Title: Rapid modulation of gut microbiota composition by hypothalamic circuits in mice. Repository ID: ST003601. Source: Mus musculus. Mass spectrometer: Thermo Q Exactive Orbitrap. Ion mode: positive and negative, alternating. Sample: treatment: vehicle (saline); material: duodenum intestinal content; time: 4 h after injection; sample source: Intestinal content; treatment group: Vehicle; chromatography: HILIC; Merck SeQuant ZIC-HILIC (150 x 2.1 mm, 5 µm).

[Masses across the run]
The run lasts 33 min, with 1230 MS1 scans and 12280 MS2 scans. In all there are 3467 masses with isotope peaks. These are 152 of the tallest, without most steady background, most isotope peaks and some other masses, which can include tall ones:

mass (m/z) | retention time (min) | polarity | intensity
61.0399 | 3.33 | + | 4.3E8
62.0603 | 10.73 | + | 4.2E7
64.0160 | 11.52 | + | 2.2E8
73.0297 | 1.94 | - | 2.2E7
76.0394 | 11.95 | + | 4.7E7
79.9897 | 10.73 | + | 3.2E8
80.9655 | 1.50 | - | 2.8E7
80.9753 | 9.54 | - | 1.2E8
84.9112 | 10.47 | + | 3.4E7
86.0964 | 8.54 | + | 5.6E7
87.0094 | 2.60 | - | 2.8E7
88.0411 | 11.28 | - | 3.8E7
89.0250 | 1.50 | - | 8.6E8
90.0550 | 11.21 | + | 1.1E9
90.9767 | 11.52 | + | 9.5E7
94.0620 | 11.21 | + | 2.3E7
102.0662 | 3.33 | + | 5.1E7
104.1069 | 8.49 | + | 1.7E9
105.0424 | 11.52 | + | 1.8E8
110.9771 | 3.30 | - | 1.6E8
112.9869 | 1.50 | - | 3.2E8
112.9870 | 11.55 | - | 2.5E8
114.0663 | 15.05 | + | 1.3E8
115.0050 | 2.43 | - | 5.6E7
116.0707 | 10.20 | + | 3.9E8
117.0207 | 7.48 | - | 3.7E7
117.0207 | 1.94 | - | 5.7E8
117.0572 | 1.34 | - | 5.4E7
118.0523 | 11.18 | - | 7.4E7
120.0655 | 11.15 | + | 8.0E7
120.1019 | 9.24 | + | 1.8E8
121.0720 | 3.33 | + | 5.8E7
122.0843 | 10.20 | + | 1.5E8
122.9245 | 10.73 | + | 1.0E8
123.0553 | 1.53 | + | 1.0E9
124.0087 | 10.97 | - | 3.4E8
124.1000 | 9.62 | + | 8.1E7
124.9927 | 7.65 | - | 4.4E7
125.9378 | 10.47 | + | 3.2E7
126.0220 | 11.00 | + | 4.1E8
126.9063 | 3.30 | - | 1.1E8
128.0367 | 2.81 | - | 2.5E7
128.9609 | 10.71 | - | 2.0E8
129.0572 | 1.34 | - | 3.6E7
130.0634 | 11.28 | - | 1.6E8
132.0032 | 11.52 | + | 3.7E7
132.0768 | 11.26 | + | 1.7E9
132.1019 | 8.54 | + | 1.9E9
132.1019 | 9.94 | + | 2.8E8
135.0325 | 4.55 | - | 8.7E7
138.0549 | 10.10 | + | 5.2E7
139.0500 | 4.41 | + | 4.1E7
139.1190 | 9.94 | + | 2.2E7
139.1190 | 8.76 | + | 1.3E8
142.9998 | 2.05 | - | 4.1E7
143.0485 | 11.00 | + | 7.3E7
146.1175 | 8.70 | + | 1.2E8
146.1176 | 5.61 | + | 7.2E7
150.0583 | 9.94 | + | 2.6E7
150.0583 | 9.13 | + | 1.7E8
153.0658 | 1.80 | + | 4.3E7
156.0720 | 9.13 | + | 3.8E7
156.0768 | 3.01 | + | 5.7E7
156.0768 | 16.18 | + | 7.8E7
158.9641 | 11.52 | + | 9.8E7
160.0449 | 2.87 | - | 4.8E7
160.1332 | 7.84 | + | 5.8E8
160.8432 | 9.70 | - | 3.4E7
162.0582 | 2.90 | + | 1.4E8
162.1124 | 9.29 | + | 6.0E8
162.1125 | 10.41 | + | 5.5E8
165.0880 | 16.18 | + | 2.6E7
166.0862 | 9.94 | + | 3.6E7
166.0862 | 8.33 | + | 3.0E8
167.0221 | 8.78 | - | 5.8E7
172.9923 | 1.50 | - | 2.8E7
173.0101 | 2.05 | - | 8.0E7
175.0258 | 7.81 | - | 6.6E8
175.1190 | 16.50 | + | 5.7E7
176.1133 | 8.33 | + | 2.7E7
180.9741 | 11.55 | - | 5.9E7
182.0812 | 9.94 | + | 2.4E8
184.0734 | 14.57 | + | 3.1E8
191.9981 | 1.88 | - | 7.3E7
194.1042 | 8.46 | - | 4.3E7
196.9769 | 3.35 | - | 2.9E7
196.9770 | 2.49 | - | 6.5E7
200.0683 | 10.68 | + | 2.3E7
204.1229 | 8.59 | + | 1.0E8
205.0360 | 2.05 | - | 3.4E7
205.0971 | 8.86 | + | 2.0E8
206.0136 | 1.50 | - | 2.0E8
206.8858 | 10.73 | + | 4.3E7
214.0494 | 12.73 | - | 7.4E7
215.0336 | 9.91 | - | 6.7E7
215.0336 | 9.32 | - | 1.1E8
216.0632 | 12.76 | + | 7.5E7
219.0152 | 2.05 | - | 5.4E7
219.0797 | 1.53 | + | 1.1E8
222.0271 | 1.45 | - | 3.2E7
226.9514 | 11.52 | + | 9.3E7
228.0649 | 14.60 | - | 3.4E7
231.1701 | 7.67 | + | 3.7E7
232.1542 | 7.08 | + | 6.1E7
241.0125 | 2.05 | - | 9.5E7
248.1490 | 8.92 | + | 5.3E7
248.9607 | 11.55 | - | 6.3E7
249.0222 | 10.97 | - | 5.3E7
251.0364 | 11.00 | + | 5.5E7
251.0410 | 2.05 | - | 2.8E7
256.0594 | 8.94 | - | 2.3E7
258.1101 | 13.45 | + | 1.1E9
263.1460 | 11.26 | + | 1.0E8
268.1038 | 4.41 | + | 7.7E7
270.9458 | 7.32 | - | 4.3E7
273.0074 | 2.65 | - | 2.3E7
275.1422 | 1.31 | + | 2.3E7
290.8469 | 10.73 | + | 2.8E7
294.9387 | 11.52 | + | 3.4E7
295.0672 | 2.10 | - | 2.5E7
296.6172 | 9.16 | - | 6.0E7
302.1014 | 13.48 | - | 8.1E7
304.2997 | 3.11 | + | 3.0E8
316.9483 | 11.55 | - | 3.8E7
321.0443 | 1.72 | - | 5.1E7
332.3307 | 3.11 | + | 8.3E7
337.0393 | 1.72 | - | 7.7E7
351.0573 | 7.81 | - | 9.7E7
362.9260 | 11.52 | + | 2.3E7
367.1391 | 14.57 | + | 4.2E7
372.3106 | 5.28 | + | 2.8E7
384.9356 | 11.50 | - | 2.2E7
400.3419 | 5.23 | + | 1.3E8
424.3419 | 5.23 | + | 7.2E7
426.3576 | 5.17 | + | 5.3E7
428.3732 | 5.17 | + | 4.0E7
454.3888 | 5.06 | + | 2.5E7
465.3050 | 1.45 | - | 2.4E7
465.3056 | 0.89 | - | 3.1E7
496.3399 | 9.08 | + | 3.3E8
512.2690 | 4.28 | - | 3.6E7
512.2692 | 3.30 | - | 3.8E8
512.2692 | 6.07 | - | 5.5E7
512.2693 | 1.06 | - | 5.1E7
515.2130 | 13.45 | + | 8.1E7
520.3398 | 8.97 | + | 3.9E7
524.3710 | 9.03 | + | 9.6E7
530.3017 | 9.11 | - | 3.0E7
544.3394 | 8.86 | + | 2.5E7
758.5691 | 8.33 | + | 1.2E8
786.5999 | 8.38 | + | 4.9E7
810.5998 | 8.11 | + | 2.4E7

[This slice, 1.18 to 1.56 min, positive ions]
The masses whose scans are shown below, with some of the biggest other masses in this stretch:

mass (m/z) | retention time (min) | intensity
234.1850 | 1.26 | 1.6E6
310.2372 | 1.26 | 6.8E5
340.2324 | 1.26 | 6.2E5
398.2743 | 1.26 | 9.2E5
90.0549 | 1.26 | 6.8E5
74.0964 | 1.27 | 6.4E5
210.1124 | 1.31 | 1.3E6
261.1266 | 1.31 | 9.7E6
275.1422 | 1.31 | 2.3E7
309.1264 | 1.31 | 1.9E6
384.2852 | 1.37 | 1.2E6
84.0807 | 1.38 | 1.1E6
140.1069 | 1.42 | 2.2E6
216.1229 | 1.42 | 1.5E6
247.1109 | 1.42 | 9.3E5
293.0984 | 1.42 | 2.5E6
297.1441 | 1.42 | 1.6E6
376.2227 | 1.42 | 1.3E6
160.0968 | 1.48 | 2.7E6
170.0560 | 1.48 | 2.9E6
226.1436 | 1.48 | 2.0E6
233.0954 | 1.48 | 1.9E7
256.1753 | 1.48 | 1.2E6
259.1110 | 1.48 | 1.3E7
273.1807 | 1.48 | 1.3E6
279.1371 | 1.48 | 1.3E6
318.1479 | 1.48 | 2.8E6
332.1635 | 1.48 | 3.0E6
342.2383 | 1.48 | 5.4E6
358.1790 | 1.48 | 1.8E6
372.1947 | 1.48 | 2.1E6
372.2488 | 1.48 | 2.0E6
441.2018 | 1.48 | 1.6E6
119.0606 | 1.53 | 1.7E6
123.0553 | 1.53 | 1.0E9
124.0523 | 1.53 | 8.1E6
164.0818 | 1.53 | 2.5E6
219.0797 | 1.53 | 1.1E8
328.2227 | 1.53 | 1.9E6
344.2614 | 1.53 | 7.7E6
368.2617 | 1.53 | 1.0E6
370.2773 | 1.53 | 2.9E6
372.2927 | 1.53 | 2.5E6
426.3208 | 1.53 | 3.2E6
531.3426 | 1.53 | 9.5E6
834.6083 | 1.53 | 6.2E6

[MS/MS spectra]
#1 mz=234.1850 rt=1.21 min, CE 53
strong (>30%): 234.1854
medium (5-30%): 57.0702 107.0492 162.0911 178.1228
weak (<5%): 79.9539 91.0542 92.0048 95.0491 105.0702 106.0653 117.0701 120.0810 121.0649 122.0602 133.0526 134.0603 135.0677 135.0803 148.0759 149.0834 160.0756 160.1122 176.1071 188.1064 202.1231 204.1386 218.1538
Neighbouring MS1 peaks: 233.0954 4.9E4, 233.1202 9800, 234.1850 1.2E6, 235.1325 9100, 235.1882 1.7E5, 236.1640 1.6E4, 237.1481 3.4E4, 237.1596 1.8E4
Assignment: Likely formula C15H23NO ([M+H]+, ion C15H24NO+).
Ranked candidates for C15H23NO [M+H]+:
  2,6-ditert-butyl-4-methanimidoylphenol, CC(C)(C)c1cc(C=N)cc(C(C)(C)C)c1O (0.12)
  none of these (0.88)
Annotated peaks:
  m/z 57.0702 C4H9+
  m/z 91.0542 C7H7+
  m/z 95.0491 C6H7O+
  m/z 105.0702 C8H9+
  m/z 106.0653 C7H8N+
  m/z 107.0492 C7H7O+
  m/z 117.0701 C9H9+
  m/z 120.0810 C8H10N+
  m/z 121.0649 C8H9O+
  m/z 122.0602 C7H8NO+
  m/z 134.0603 C8H8NO+
  m/z 135.0677 C8H9NO+•
  m/z 135.0803 C9H11O+
  m/z 148.0759 C9H10NO+
  m/z 149.0834 C9H11NO+•
  m/z 160.1122 C11H14N+
  m/z 162.0911 C10H12NO+
  m/z 176.1071 C11H14NO+
  m/z 178.1228 C11H16NO+
  m/z 204.1386 C13H18NO+
  m/z 218.1538 C14H20NO+
  m/z 234.1854 C15H24NO+ precursor

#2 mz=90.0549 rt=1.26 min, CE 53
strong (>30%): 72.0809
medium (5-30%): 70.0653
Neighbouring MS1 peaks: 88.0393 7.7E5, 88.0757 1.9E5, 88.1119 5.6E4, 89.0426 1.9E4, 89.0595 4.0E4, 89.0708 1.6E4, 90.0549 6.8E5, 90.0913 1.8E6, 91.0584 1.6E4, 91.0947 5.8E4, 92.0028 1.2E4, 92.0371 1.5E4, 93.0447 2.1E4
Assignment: Ion formula C3H8NO2+; adduct and structure open. Much of the strong signal is not assigned to this ion. The spectrum may be mixed.

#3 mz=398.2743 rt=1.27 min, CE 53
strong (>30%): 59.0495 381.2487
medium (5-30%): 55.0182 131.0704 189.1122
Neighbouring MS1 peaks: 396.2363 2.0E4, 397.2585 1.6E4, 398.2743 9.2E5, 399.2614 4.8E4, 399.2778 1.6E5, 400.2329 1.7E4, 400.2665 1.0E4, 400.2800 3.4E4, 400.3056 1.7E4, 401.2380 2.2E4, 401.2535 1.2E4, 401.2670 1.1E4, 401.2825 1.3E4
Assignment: Likely formula C18H36O8 ([M+NH4]+, ion C18H40NO8+).
Annotated peaks:
  m/z 55.0182 C3H3O+
  m/z 59.0495 C3H7O+
  m/z 131.0704 C6H11O3+
  m/z 189.1122 C9H17O4+
  m/z 381.2487 C18H37O8+

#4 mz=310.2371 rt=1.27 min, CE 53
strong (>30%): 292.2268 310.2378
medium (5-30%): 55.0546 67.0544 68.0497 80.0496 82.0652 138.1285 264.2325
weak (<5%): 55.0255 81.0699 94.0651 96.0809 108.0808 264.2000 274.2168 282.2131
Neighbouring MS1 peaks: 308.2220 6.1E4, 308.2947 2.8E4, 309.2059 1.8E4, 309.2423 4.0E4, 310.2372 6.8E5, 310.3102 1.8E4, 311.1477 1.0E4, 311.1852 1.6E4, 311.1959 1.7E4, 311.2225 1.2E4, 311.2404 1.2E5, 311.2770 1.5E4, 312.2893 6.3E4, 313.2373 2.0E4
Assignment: Ion formula C18H32NO3+; adduct and structure open.
Annotated peaks:
  m/z 55.0546 C4H7+
  m/z 67.0544 C5H7+
  m/z 68.0497 C4H6N+
  m/z 80.0496 C5H6N+
  m/z 81.0699 C6H9+
  m/z 82.0652 C5H8N+
  m/z 94.0651 C6H8N+
  m/z 96.0809 C6H10N+
  m/z 108.0808 C7H10N+
  m/z 138.1285 C9H16N+
  m/z 264.2325 C17H30NO+
  m/z 274.2168 C18H28NO+
  m/z 292.2268 C18H30NO2+
  m/z 310.2378 C18H32NO3+ precursor

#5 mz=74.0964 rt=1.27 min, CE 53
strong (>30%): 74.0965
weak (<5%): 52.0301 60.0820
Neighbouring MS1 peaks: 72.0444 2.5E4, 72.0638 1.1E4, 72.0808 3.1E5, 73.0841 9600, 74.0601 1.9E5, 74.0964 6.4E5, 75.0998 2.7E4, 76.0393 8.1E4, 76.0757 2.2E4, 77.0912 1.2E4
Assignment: Ion formula C4H12N+; adduct and structure open. This scan alone may not settle the call.

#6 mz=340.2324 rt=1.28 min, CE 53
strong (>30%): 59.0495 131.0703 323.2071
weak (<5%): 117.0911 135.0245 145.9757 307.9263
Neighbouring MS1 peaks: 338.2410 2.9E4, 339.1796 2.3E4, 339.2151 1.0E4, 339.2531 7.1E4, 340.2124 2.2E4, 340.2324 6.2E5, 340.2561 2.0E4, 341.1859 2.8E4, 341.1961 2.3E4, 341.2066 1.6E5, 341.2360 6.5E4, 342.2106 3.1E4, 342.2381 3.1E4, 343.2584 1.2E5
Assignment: Likely formula C15H30O7 ([M+NH4]+, ion C15H34NO7+). Class: Organooxygen compounds. This scan alone may not settle the call.
Ranked candidates for C15H30O7 [M+NH4]+:
  CC(O)COC(C)COC(C)COC(C)COC(C)C(=O)O (in silico) (0.15)
  none of these (0.85)
Annotated peaks:
  m/z 59.0495 C3H7O+
  m/z 117.0911 C6H13O2+
  m/z 131.0703 C6H11O3+
  m/z 323.2071 C15H31O7+

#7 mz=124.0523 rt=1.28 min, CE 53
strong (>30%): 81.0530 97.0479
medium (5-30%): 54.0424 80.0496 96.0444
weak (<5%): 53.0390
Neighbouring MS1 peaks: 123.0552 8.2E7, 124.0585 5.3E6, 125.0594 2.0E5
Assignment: Small ions: 96.0444 C5H6NO+, 80.0496 C5H6N+. No confident formula. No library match. The spectrum may be mixed.

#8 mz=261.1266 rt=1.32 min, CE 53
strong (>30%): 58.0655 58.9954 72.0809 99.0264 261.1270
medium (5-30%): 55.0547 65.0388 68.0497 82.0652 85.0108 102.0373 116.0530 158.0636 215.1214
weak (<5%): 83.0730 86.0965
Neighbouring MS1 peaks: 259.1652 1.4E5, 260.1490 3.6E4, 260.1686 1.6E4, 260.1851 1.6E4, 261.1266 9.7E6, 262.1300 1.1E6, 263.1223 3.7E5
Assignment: Likely formula C11H20N2O3S ([M+H]+, ion C11H21N2O3S+). Class: Carboxylic acids and derivatives.
Ranked candidates for C11H20N2O3S [M+H]+:
  CC(C)C(NC(=O)C1CSC(C)(C)N1)C(=O)O (in silico) (0.19)
  none of these (0.81)
Annotated peaks:
  m/z 55.0547 C4H7+
  m/z 58.0655 C3H8N+
  m/z 58.9954 C2H3S+
  m/z 65.0388 C5H5+
  m/z 68.0497 C4H6N+
  m/z 72.0809 C4H10N+
  m/z 82.0652 C5H8N+
  m/z 85.0108 C4H5S+
  m/z 86.0965 C5H12N+
  m/z 99.0264 C5H7S+
  m/z 102.0373 C4H8NS+
  m/z 116.0530 C5H10NS+
  m/z 158.0636 C7H12NOS+
  m/z 215.1214 C10H19N2OS+
  m/z 261.1270 C11H21N2O3S+ precursor

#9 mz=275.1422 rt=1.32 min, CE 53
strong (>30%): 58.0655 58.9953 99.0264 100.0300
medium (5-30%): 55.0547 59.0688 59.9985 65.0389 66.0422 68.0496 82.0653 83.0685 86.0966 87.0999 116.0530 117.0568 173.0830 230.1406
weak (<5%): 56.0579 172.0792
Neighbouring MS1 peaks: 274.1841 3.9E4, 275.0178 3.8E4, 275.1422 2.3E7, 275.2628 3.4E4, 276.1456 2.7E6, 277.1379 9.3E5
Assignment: Likely formula C12H22N2O3S ([M+H]+, ion C12H23N2O3S+). Class: Carboxylic acids and derivatives.
Ranked candidates for C12H22N2O3S [M+H]+:
  CCC(C)C(NC(=O)C1CSC(C)(C)N1)C(=O)O (in silico) (0.12)
  CC(C)CC(NC(=O)C1CSC(C)(C)N1)C(=O)O (in silico) (0.06)
  none of these (0.82)
Annotated peaks:
  m/z 55.0547 C4H7+
  m/z 58.0655 C3H8N+
  m/z 58.9953 C2H3S+
  m/z 65.0389 C5H5+
  m/z 68.0496 C4H6N+
  m/z 82.0653 C5H8N+
  m/z 86.0966 C5H12N+
  m/z 99.0264 C5H7S+
  m/z 116.0530 C5H10NS+
  m/z 172.0792 C8H14NOS+

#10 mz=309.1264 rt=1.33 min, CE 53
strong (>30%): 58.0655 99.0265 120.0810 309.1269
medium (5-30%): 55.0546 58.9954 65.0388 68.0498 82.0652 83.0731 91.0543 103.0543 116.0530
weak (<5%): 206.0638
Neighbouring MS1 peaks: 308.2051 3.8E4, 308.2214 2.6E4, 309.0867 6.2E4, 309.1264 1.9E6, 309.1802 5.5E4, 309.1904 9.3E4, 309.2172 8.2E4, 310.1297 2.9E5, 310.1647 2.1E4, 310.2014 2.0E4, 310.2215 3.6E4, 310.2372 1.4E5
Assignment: Likely formula C15H20N2O3S ([M+H]+, ion C15H21N2O3S+). Class: Carboxylic acids and derivatives.
Ranked candidates for C15H20N2O3S [M+H]+:
  CC1(C)NC(C(=O)NC(Cc2ccccc2)C(=O)O)CS1 (in silico) (0.20)
  none of these (0.80)
Annotated peaks:
  m/z 55.0546 C4H7+
  m/z 58.0655 C3H8N+
  m/z 58.9954 C2H3S+
  m/z 65.0388 C5H5+
  m/z 68.0498 C4H6N+
  m/z 82.0652 C5H8N+
  m/z 91.0543 C7H7+
  m/z 99.0265 C5H7S+
  m/z 103.0543 C8H7+
  m/z 116.0530 C5H10NS+
  m/z 120.0810 C8H10N+
  m/z 206.0638 C11H12NOS+
  m/z 309.1269 C15H21N2O3S+ precursor

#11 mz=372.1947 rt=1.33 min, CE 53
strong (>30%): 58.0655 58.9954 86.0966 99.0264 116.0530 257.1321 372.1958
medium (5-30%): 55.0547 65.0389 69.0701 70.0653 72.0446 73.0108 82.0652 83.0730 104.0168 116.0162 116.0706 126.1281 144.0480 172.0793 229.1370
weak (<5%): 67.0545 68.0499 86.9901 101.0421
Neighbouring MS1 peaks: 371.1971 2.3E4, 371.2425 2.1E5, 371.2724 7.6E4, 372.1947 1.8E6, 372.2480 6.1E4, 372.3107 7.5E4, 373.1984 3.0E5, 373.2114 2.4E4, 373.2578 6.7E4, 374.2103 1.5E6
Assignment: Formula candidates: C17H30N3O4S+, score 0.81. The first would be C17H29N3O4S as [M+H]+. Under C17H30N3O4S+: fragment formulas: 257.1321 C12H21N2O2S+, 229.1370 C11H21N2OS+, 172.0793 C8H14NOS+, 144.0480 C6H10NOS+, 126.1281 C8H16N+, 116.0706 C5H10NO2+, 116.0530 C5H10NS+, 116.0162 C4H6NOS+, 104.0168 C3H6NOS+, 101.0421 C5H9S+, 99.0264 C5H7S+, 86.9901 C3H3OS+, 86.0966 C5H12N+, 82.0652 C5H8N+, 73.0108 C3H5S+, 72.0446 C3H6NO+, 70.0653 C4H8N+, 69.0701 C5H9+, 68.0499 C4H6N+, 67.0545 C5H7+, 65.0389 C5H5+, 58.9954 C2H3S+, 58.0655 C3H8N+, 55.0547 C4H7+. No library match.

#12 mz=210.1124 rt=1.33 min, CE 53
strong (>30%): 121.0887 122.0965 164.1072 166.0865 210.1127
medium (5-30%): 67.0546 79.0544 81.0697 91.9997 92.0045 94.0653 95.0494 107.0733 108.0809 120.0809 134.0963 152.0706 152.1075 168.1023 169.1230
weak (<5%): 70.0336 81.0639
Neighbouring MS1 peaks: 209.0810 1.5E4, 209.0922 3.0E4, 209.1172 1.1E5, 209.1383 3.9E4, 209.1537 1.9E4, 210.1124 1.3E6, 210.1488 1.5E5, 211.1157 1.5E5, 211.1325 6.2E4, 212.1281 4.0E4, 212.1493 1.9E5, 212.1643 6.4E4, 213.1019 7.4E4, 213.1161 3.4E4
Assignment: Likely formula C11H15NO3 ([M+H]+, ion C11H16NO3+). Class: Carboxylic acids and derivatives.
Annotated peaks:
  m/z 67.0546 C5H7+
  m/z 79.0544 C6H7+
  m/z 81.0697 C6H9+
  m/z 94.0653 C6H8N+
  m/z 95.0494 C6H7O+
  m/z 107.0733 C7H9N+•
  m/z 108.0809 C7H10N+
  m/z 120.0809 C8H10N+
  m/z 121.0887 C8H11N+•
  m/z 122.0965 C8H12N+
  m/z 134.0963 C9H12N+
  m/z 152.0706 C8H10NO2+
  m/z 152.1075 C9H14NO+
  m/z 164.1072 C10H14NO+
  m/z 166.0865 C9H12NO2+
  m/z 168.1023 C9H14NO2+
  m/z 210.1127 C11H16NO3+ precursor

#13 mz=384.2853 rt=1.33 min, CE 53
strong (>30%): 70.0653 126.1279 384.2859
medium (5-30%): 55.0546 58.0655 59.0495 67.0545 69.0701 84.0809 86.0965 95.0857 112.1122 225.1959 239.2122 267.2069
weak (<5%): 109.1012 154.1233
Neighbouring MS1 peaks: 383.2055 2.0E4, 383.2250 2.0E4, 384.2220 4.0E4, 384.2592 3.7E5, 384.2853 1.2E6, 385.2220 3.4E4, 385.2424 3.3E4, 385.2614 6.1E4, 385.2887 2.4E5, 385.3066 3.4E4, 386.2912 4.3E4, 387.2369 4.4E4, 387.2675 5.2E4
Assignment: Formula candidates: C20H38N3O4+, score 0.75. The first would be C20H37N3O4 as [M+H]+. Under C20H38N3O4+: fragments: 267.2069 C15H27N2O2+, 239.2122 C14H27N2O+, 225.1959 C13H25N2O+, 154.1233 C9H16NO+, 126.1279 C8H16N+, 112.1122 C7H14N+, 109.1012 C8H13+, 95.0857 C7H11+, 86.0965 C5H12N+, 84.0809 C5H10N+, 70.0653 C4H8N+, 69.0701 C5H9+, 67.0545 C5H7+, 59.0495 C3H7O+, 58.0655 C3H8N+, 55.0546 C4H7+. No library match.

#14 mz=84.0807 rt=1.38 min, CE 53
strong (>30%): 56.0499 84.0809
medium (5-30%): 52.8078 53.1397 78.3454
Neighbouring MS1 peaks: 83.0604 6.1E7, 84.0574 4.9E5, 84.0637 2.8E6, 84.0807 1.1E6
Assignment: Likely formula C5H9N ([M+H]+, ion C5H10N+). This scan alone may not settle the call. The spectrum may be mixed.
Annotated peaks:
  m/z 56.0499 C3H6N+
  m/z 84.0809 C5H10N+ precursor

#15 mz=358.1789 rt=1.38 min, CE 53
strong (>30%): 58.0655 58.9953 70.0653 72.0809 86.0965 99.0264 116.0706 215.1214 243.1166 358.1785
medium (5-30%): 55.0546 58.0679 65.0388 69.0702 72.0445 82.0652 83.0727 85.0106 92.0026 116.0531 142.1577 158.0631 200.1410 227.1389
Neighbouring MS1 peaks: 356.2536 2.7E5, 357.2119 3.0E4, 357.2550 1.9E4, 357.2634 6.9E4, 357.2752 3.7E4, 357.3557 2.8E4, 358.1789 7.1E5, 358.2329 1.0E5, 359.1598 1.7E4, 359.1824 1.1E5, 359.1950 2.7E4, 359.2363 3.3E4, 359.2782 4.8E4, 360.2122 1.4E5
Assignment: Small ions: 116.0706 C5H10NO2+, 86.0965 C5H12N+, 82.0652 C5H8N+, 72.0809 C4H10N+, 72.0445 C3H6NO+, 70.0653 C4H8N+, 69.0702 C5H9+, 65.0388 C5H5+, 58.0655 C3H8N+, 55.0546 C4H7+. Possible markers: 86.0965 (leucine or isoleucine immonium), 70.0653 (proline immonium). Formula candidates: C16H28N3O4S+, score 0.20. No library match.

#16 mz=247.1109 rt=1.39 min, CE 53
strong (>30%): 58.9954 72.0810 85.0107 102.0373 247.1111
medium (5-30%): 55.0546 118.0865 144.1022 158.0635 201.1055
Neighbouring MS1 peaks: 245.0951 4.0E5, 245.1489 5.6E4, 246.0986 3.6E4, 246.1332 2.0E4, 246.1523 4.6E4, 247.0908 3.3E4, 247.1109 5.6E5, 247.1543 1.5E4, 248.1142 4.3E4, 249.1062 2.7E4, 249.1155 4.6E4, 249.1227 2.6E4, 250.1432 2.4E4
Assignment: Likely formula C10H18N2O3S ([M+H]+, ion C10H19N2O3S+). Class: Carboxylic acids and derivatives.
Ranked candidates for C10H18N2O3S [M+H]+:
  CC1NC(C(=O)NC(C(=O)O)C(C)C)CS1 (in silico) (0.08)
  C=CSCC(N)C(=O)NC(C(=O)O)C(C)C (in silico) (0.05)
  CC(C)C(NC(=O)C1CC(S)CN1)C(=O)O (0.05)
  none of these (0.82)
Annotated peaks:
  m/z 55.0546 C4H7+
  m/z 58.9954 C2H3S+
  m/z 72.0810 C4H10N+
  m/z 85.0107 C4H5S+
  m/z 102.0373 C4H8NS+
  m/z 118.0865 C5H12NO2+
  m/z 144.1022 C7H14NO2+
  m/z 158.0635 C7H12NOS+
  m/z 201.1055 C9H17N2OS+
  m/z 247.1111 C10H19N2O3S+ precursor

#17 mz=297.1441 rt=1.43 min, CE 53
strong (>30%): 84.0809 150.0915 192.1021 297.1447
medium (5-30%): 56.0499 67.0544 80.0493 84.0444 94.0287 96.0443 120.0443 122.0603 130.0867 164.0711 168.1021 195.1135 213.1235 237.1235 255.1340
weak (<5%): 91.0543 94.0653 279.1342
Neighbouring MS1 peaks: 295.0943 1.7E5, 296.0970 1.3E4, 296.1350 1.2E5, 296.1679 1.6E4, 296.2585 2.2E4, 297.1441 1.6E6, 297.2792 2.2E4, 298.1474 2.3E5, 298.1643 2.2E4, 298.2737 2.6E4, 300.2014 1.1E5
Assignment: Likely formula C14H20N2O5 ([M+H]+, ion C14H21N2O5+). Class: Carboxylic acids and derivatives.
Annotated peaks:
  m/z 56.0499 C3H6N+
  m/z 67.0544 C5H7+
  m/z 80.0493 C5H6N+
  m/z 84.0444 C4H6NO+
  m/z 84.0809 C5H10N+
  m/z 91.0543 C7H7+
  m/z 94.0287 C5H4NO+
  m/z 94.0653 C6H8N+
  m/z 96.0443 C5H6NO+
  m/z 120.0443 C7H6NO+
  m/z 122.0603 C7H8NO+
  m/z 130.0867 C6H12NO2+
  m/z 150.0915 C9H12NO+
  m/z 164.0711 C9H10NO2+
  m/z 168.1021 C9H14NO2+
  m/z 192.1021 C11H14NO2+
  m/z 195.1135 C10H15N2O2+
  m/z 213.1235 C10H17N2O3+
  m/z 237.1235 C12H17N2O3+
  m/z 255.1340 C12H19N2O4+
  m/z 279.1342 C14H19N2O4+
  m/z 297.1447 C14H21N2O5+ precursor

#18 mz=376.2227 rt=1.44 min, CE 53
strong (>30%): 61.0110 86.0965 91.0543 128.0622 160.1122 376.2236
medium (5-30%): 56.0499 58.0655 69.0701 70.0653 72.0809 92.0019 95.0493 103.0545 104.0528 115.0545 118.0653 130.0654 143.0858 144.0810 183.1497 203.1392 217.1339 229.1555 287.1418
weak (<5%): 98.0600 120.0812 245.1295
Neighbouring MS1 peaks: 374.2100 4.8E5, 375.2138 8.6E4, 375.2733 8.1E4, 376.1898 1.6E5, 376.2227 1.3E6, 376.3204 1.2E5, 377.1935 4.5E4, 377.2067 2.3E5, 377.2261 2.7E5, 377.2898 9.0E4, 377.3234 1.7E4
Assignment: Formula candidates: C20H30N3O4+, score 0.58. The first would be C20H29N3O4 as [M+H]+. Under C20H30N3O4+: fragment formulas: 245.1295 C14H17N2O2+, 229.1555 C11H21N2O3+, 217.1339 C13H17N2O+, 203.1392 C9H19N2O3+, 183.1497 C10H19N2O+, 160.1122 C11H14N+, 144.0810 C10H10N+, 143.0858 C11H11+, 120.0812 C8H10N+, 118.0653 C8H8N+, 115.0545 C9H7+, 103.0545 C8H7+, 98.0600 C5H8NO+, 95.0493 C6H7O+, 91.0543 C7H7+, 86.0965 C5H12N+, 72.0809 C4H10N+, 70.0653 C4H8N+, 69.0701 C5H9+, 58.0655 C3H8N+, 56.0499 C3H6N+. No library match.

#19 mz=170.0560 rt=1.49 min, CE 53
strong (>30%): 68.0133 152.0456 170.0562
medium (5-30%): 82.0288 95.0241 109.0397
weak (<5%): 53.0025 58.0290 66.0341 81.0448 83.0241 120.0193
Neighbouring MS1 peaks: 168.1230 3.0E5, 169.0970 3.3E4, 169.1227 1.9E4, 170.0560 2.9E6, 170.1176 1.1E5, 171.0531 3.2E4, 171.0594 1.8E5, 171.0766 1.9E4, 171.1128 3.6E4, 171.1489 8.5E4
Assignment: Likely formula C6H7N3O3 ([M+H]+, ion C6H8N3O3+). Class: Diazines.
Annotated peaks:
  m/z 53.0025 C3HO+
  m/z 58.0290 C2H4NO+
  m/z 66.0341 C4H4N+
  m/z 68.0133 C3H2NO+
  m/z 81.0448 C4H5N2+
  m/z 82.0288 C4H4NO+
  m/z 83.0241 C3H3N2O+
  m/z 95.0241 C4H3N2O+
  m/z 109.0397 C5H5N2O+
  m/z 152.0456 C6H6N3O2+
  m/z 170.0562 C6H8N3O3+ precursor

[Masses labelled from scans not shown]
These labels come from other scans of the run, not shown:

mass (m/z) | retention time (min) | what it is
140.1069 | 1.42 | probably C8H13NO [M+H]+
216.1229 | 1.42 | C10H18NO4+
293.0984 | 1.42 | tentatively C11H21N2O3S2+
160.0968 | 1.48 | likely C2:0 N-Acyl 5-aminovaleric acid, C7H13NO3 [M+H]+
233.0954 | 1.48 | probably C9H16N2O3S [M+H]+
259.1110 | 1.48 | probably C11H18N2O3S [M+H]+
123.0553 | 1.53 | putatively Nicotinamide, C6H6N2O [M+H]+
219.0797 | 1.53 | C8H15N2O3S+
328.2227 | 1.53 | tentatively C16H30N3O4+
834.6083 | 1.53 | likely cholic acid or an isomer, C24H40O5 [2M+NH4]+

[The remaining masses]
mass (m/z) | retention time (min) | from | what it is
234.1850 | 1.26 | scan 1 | probably C15H23NO [M+H]+
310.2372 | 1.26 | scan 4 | C18H32NO3+
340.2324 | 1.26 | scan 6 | probably C15H30O7 [M+NH4]+
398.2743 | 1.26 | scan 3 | probably C18H36O8 [M+NH4]+
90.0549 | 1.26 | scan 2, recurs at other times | probably C3H8NO2+ (the spectrum may be mixed) (perhaps background, or a peak's tail)
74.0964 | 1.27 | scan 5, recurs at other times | probably C4H12N+ (perhaps background, or a peak's tail)
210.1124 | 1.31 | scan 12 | probably C11H15NO3 [M+H]+
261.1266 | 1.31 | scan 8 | probably C11H20N2O3S [M+H]+
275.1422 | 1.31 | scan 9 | probably C12H22N2O3S [M+H]+
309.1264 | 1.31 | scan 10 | probably C15H20N2O3S [M+H]+
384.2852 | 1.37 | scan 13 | unlabelled
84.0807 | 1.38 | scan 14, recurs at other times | probably C5H9N [M+H]+ (the spectrum may be mixed) (perhaps background, or a peak's tail)
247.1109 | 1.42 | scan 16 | probably C10H18N2O3S [M+H]+
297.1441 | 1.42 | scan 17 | probably C14H20N2O5 [M+H]+
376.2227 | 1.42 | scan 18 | unlabelled
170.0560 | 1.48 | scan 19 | probably C6H7N3O3 [M+H]+
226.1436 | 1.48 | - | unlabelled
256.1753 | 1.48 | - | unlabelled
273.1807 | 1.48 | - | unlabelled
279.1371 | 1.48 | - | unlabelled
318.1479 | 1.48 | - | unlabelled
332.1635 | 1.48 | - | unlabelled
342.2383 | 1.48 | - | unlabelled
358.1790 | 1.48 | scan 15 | unlabelled
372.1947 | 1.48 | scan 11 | unlabelled
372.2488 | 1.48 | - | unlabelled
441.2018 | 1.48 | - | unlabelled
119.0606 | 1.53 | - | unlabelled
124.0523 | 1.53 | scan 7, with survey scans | probably an isotope peak of 123.0553
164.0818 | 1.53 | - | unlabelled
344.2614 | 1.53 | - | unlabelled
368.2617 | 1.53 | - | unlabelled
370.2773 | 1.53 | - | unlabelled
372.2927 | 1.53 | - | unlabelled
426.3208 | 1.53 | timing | probably [M+NH4]+ of the molecule that gives 834.6083 (likely cholic acid or an isomer)
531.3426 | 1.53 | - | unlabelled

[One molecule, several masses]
- At 1.53 min, 2 masses probably come from one molecule, likely cholic acid or an isomer (C24H40O5): 834.6083 [2M+NH4]+ and 426.3208 [M+NH4]+.